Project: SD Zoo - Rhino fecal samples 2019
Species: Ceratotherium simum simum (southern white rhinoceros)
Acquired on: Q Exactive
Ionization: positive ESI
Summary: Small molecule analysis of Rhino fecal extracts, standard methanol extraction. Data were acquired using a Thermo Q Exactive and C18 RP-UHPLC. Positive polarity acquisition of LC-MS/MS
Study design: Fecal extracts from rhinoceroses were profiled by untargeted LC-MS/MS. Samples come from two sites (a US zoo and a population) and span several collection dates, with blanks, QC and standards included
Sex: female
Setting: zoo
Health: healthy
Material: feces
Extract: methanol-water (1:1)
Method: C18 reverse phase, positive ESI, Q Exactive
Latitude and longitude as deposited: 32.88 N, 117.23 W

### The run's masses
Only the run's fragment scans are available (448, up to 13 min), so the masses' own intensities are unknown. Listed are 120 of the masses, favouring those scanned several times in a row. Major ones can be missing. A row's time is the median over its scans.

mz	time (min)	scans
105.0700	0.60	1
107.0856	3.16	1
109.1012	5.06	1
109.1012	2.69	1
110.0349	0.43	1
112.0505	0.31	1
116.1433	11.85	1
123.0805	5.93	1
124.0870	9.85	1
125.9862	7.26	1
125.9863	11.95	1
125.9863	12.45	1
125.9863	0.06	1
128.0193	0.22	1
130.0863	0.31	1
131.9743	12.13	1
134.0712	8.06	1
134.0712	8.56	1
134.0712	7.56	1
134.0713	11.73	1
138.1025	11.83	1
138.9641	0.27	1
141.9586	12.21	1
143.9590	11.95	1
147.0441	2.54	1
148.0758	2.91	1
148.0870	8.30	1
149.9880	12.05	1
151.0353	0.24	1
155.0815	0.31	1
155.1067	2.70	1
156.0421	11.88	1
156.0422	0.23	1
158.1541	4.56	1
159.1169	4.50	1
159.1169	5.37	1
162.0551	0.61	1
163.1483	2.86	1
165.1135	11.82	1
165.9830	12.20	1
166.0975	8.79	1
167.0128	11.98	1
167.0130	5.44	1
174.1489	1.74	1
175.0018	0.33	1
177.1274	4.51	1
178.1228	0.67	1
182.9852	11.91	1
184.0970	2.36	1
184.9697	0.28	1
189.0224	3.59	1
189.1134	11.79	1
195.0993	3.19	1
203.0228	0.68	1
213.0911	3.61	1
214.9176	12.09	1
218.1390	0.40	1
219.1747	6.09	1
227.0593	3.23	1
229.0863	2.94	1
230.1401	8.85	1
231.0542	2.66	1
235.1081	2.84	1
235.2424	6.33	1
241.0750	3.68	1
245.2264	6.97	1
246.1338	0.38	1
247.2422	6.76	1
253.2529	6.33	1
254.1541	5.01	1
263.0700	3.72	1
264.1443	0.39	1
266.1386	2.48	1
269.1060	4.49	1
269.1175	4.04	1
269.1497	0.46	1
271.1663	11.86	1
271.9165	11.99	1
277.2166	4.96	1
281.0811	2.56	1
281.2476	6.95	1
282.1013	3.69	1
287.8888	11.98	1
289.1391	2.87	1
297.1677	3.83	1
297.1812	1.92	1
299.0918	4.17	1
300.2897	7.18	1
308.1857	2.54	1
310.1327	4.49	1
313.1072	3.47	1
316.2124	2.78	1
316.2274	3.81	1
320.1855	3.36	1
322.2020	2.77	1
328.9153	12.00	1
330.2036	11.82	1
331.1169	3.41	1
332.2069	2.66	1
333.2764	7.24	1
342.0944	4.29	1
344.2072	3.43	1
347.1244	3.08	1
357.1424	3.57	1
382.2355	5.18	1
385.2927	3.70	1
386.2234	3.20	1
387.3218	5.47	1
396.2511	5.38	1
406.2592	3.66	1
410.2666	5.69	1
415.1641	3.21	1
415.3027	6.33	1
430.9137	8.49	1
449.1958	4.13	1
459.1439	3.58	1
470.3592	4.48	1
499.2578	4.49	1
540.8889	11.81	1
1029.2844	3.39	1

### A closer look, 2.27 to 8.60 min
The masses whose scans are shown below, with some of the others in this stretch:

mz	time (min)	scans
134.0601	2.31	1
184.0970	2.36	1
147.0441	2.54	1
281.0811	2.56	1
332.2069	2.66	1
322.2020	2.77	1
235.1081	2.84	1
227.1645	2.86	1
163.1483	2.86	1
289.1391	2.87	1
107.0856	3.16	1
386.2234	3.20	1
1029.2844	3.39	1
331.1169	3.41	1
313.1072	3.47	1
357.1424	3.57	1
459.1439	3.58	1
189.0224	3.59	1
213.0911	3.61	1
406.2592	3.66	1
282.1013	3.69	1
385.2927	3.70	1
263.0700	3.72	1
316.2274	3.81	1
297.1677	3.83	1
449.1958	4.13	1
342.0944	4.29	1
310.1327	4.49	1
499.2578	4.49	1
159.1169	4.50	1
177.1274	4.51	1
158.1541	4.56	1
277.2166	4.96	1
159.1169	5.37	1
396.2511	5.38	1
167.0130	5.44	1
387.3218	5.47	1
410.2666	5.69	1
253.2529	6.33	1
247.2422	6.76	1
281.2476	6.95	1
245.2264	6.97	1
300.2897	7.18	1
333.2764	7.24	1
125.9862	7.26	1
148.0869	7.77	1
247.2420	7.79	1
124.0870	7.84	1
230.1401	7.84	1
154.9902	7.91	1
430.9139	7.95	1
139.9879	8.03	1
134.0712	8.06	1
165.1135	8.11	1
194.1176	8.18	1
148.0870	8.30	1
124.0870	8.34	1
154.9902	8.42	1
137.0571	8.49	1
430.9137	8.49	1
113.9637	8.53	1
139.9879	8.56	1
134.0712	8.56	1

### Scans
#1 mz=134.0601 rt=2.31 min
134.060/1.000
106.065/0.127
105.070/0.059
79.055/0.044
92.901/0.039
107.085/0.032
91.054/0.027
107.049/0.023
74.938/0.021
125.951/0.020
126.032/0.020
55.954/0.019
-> The ion is C8H8NO+. Confidence 0.95.
Peaks: 134.060 C8H8NO+ (precursor); 107.049 C7H7O+; 106.065 C7H8N+; 91.054 C7H7+; 79.055 C6H7+

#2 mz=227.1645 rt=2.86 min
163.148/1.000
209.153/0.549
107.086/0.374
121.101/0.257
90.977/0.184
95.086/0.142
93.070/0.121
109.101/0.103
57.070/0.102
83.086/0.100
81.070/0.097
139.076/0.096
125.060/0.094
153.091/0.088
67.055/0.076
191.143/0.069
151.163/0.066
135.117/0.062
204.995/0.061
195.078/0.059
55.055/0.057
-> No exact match. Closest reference: 3-hydroxylauric acid, CCCCCCCCCC(O)CC(=O)O ([M+H-H2O]+ 199.1693), shifted by +27.9949 (+CO). 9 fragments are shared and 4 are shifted. Ion formula C13H23O3+. The formula is firmer than the structure.
Peaks: 209.153 C13H21O2+; 191.143 C13H19O+; 163.148 C12H19+; 153.091 C9H13O2+; 139.076 C8H11O2+; 135.117 C10H15+; 125.060 C7H9O2+; 121.101 C9H13+; 109.101 C8H13+; 107.086 C8H11+; 95.086 C7H11+; 93.070 C7H9+; 83.086 C6H11+; 81.070 C6H9+

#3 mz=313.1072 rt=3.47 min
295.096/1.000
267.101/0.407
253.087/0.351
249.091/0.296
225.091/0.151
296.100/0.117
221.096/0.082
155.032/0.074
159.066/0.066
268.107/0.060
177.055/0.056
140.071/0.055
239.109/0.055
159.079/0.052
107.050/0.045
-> Level 3: related to the [M+H]+ ion of 5-(3,4-Dihydroxybenzyl)-4,5-dihydrofuran-2(3H)-one, O=C1CCC(Cc2ccc(O)c(O)c2)O1, with +C7H4O (+104.0262 Da). (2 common, 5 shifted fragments) So [M+H]+ of C18H16O5. The link is tentative.
Peaks: 295.096 C18H15O4+; 267.101 C17H15O3+; 253.087 C16H13O3+; 225.091 C15H13O2+; 177.055 C10H9O3+; 107.050 C7H7O+

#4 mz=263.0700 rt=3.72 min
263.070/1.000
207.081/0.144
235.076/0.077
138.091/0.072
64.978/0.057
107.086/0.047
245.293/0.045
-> The ion is C17H11O3+. Confidence 1.00.
Peaks: 263.070 C17H11O3+ (precursor); 235.076 C16H11O2+; 207.081 C15H11O+

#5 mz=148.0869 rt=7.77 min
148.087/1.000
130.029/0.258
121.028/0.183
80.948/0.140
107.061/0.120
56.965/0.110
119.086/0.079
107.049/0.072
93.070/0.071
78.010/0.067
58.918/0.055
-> Best ion formula, uncertain: C8H10N3+. This scan alone may not settle the call.

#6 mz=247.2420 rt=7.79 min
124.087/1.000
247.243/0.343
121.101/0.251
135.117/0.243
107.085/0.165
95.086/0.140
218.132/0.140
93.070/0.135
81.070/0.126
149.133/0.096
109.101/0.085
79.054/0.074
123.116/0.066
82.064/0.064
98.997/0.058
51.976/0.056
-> The ion is C18H31+.

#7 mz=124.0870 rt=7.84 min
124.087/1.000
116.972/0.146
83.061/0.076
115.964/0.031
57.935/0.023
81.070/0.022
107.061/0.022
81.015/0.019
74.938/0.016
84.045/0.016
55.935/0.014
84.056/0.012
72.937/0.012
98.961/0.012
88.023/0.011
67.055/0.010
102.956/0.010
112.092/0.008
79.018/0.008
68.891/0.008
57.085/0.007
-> The ion is C6H10N3+.

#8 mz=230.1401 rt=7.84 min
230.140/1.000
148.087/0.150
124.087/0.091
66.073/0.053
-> Best ion formula, uncertain: C12H16N5+. Confidence 0.81.
Peaks: 230.140 C12H16N5+ (precursor); 148.087 C8H10N3+; 124.087 C6H10N3+

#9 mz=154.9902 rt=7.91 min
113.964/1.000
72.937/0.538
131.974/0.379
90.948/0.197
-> Reads as inorganic or metal-containing ion. Confidence 0.80.

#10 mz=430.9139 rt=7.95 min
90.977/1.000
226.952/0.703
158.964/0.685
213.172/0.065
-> Reads as salt cluster ion. Confidence 0.84.

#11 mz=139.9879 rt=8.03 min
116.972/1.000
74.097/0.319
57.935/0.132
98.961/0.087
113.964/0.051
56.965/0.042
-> Reads as inorganic or metal-containing ion. Confidence 0.80.

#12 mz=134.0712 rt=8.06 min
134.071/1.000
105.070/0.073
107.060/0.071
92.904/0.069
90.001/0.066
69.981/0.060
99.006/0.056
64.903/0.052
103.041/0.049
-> Best ion formula, uncertain: C7H8N3+. This scan alone may not settle the call.

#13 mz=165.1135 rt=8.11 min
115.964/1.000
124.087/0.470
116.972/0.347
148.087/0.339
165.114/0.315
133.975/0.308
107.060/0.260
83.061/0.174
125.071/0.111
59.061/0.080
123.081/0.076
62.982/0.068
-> Best ion formula, uncertain: C8H13N4+.

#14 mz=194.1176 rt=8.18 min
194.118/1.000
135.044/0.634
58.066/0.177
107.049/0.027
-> [M]+ of C11H16NO2; best candidate, uncertain: (4-carboxyphenyl)methyl-trimethylazanium, C[N+](C)(C)Cc1ccc(C(=O)O)cc1. Confidence 0.58.
Candidates for C11H16NO2 [M]+, with the chance of each: (4-carboxyphenyl)methyl-trimethylazanium, C[N+](C)(C)Cc1ccc(C(=O)O)cc1 58%; (3-carboxyphenyl)methyl-trimethylazanium, C[N+](C)(C)Cc1cccc(C(=O)O)c1 6%; something else 36%
Peaks: 194.118 C11H16NO2+ (precursor); 135.044 C8H7O2+; 107.049 C7H7O+; 58.066 C3H8N+

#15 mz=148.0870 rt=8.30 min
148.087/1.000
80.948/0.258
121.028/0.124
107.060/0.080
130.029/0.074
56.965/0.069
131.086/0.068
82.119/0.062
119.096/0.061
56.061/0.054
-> Best ion formula, uncertain: C8H10N3+. This scan alone may not settle the call.

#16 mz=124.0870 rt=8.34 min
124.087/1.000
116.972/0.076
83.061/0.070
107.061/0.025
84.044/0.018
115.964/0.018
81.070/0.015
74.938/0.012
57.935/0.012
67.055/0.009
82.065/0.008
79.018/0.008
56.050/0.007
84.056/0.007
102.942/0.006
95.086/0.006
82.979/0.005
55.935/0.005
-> The ion is C6H10N3+.

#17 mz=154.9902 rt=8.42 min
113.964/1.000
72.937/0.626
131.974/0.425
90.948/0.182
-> Reads as inorganic or metal-containing ion. Confidence 0.80.

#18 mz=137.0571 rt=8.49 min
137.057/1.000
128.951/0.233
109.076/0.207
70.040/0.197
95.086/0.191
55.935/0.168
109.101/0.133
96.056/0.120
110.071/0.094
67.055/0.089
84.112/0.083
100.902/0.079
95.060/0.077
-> Best ion formula, uncertain: C6H10NaO2+. Possibly formed in the source.

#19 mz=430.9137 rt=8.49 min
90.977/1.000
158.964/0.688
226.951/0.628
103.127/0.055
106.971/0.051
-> Reads as salt cluster ion. Confidence 0.84.

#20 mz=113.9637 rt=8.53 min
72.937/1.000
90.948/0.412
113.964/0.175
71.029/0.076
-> Likely iron adduct ion: FeC2H4NO+. Confidence 0.97.

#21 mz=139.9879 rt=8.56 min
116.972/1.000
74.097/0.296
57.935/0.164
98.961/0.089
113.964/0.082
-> Reads as inorganic or metal-containing ion. Confidence 0.80.

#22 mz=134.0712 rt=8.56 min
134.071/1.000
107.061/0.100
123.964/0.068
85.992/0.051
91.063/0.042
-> Ion C7H8N3+, likely [M+H]+ of C7H7N3; structure open.

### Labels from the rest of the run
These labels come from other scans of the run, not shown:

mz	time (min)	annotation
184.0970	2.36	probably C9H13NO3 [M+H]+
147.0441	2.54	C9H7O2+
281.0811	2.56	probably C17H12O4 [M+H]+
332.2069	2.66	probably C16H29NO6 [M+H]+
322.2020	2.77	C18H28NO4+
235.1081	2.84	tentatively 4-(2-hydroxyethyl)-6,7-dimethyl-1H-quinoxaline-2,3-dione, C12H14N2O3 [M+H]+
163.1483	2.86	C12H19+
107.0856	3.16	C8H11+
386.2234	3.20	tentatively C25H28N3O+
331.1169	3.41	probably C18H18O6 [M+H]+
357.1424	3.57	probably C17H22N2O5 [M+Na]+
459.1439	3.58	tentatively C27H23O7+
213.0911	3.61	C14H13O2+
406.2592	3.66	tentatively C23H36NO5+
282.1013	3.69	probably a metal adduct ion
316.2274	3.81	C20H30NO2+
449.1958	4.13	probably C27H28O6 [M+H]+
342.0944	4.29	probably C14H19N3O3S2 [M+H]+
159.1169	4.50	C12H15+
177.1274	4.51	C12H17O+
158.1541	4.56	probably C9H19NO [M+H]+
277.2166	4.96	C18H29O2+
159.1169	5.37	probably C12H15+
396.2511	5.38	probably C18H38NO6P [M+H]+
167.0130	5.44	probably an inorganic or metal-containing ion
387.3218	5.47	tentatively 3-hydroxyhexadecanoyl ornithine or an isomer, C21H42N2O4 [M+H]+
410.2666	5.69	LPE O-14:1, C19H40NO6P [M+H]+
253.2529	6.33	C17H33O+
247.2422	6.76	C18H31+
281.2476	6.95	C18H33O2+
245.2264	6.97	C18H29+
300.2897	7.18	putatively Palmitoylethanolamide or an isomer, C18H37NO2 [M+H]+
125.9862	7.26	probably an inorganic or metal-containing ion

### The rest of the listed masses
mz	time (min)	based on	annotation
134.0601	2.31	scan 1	C8H8NO+
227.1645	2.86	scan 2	C13H23O3+
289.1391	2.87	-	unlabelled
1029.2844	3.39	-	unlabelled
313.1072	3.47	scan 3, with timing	probably [M+H-H2O]+ of the molecule that gives 331.1169 (C18H18O6)
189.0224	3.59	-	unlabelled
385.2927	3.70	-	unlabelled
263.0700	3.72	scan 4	C17H11O3+
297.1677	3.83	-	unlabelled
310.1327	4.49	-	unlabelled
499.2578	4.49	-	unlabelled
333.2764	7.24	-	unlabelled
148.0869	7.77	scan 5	tentatively C8H10N3+
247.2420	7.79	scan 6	probably C18H31+
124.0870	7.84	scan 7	probably C6H10N3+
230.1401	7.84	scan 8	tentatively C12H16N5+
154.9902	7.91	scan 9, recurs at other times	probably an inorganic or metal-containing ion (perhaps background, or a peak's tail)
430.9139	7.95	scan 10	probably a salt cluster ion
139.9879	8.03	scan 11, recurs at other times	probably an inorganic or metal-containing ion (perhaps background, or a peak's tail)
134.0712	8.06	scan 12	tentatively C7H8N3+
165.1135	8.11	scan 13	tentatively C8H13N4+
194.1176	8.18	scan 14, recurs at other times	tentatively (4-carboxyphenyl)methyl-trimethylazanium, C11H16NO2 [M]+, usually a lab contaminant (perhaps background, or a peak's tail)
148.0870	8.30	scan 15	tentatively C8H10N3+
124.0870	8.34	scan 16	probably C6H10N3+
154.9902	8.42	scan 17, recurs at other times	probably an inorganic or metal-containing ion (perhaps background, or a peak's tail)
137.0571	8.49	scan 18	tentatively C6H10NaO2+
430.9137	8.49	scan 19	probably a salt cluster ion
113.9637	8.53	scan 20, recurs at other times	probably an iron adduct ion (perhaps background, or a peak's tail)
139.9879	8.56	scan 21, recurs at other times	probably an inorganic or metal-containing ion (perhaps background, or a peak's tail)
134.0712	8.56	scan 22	probably C7H7N3 [M+H]+

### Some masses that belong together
- At 3.41 min, 2 masses probably come from one molecule, C18H18O6: 331.1169 [M+H]+ and 313.1072 [M+H-H2O]+.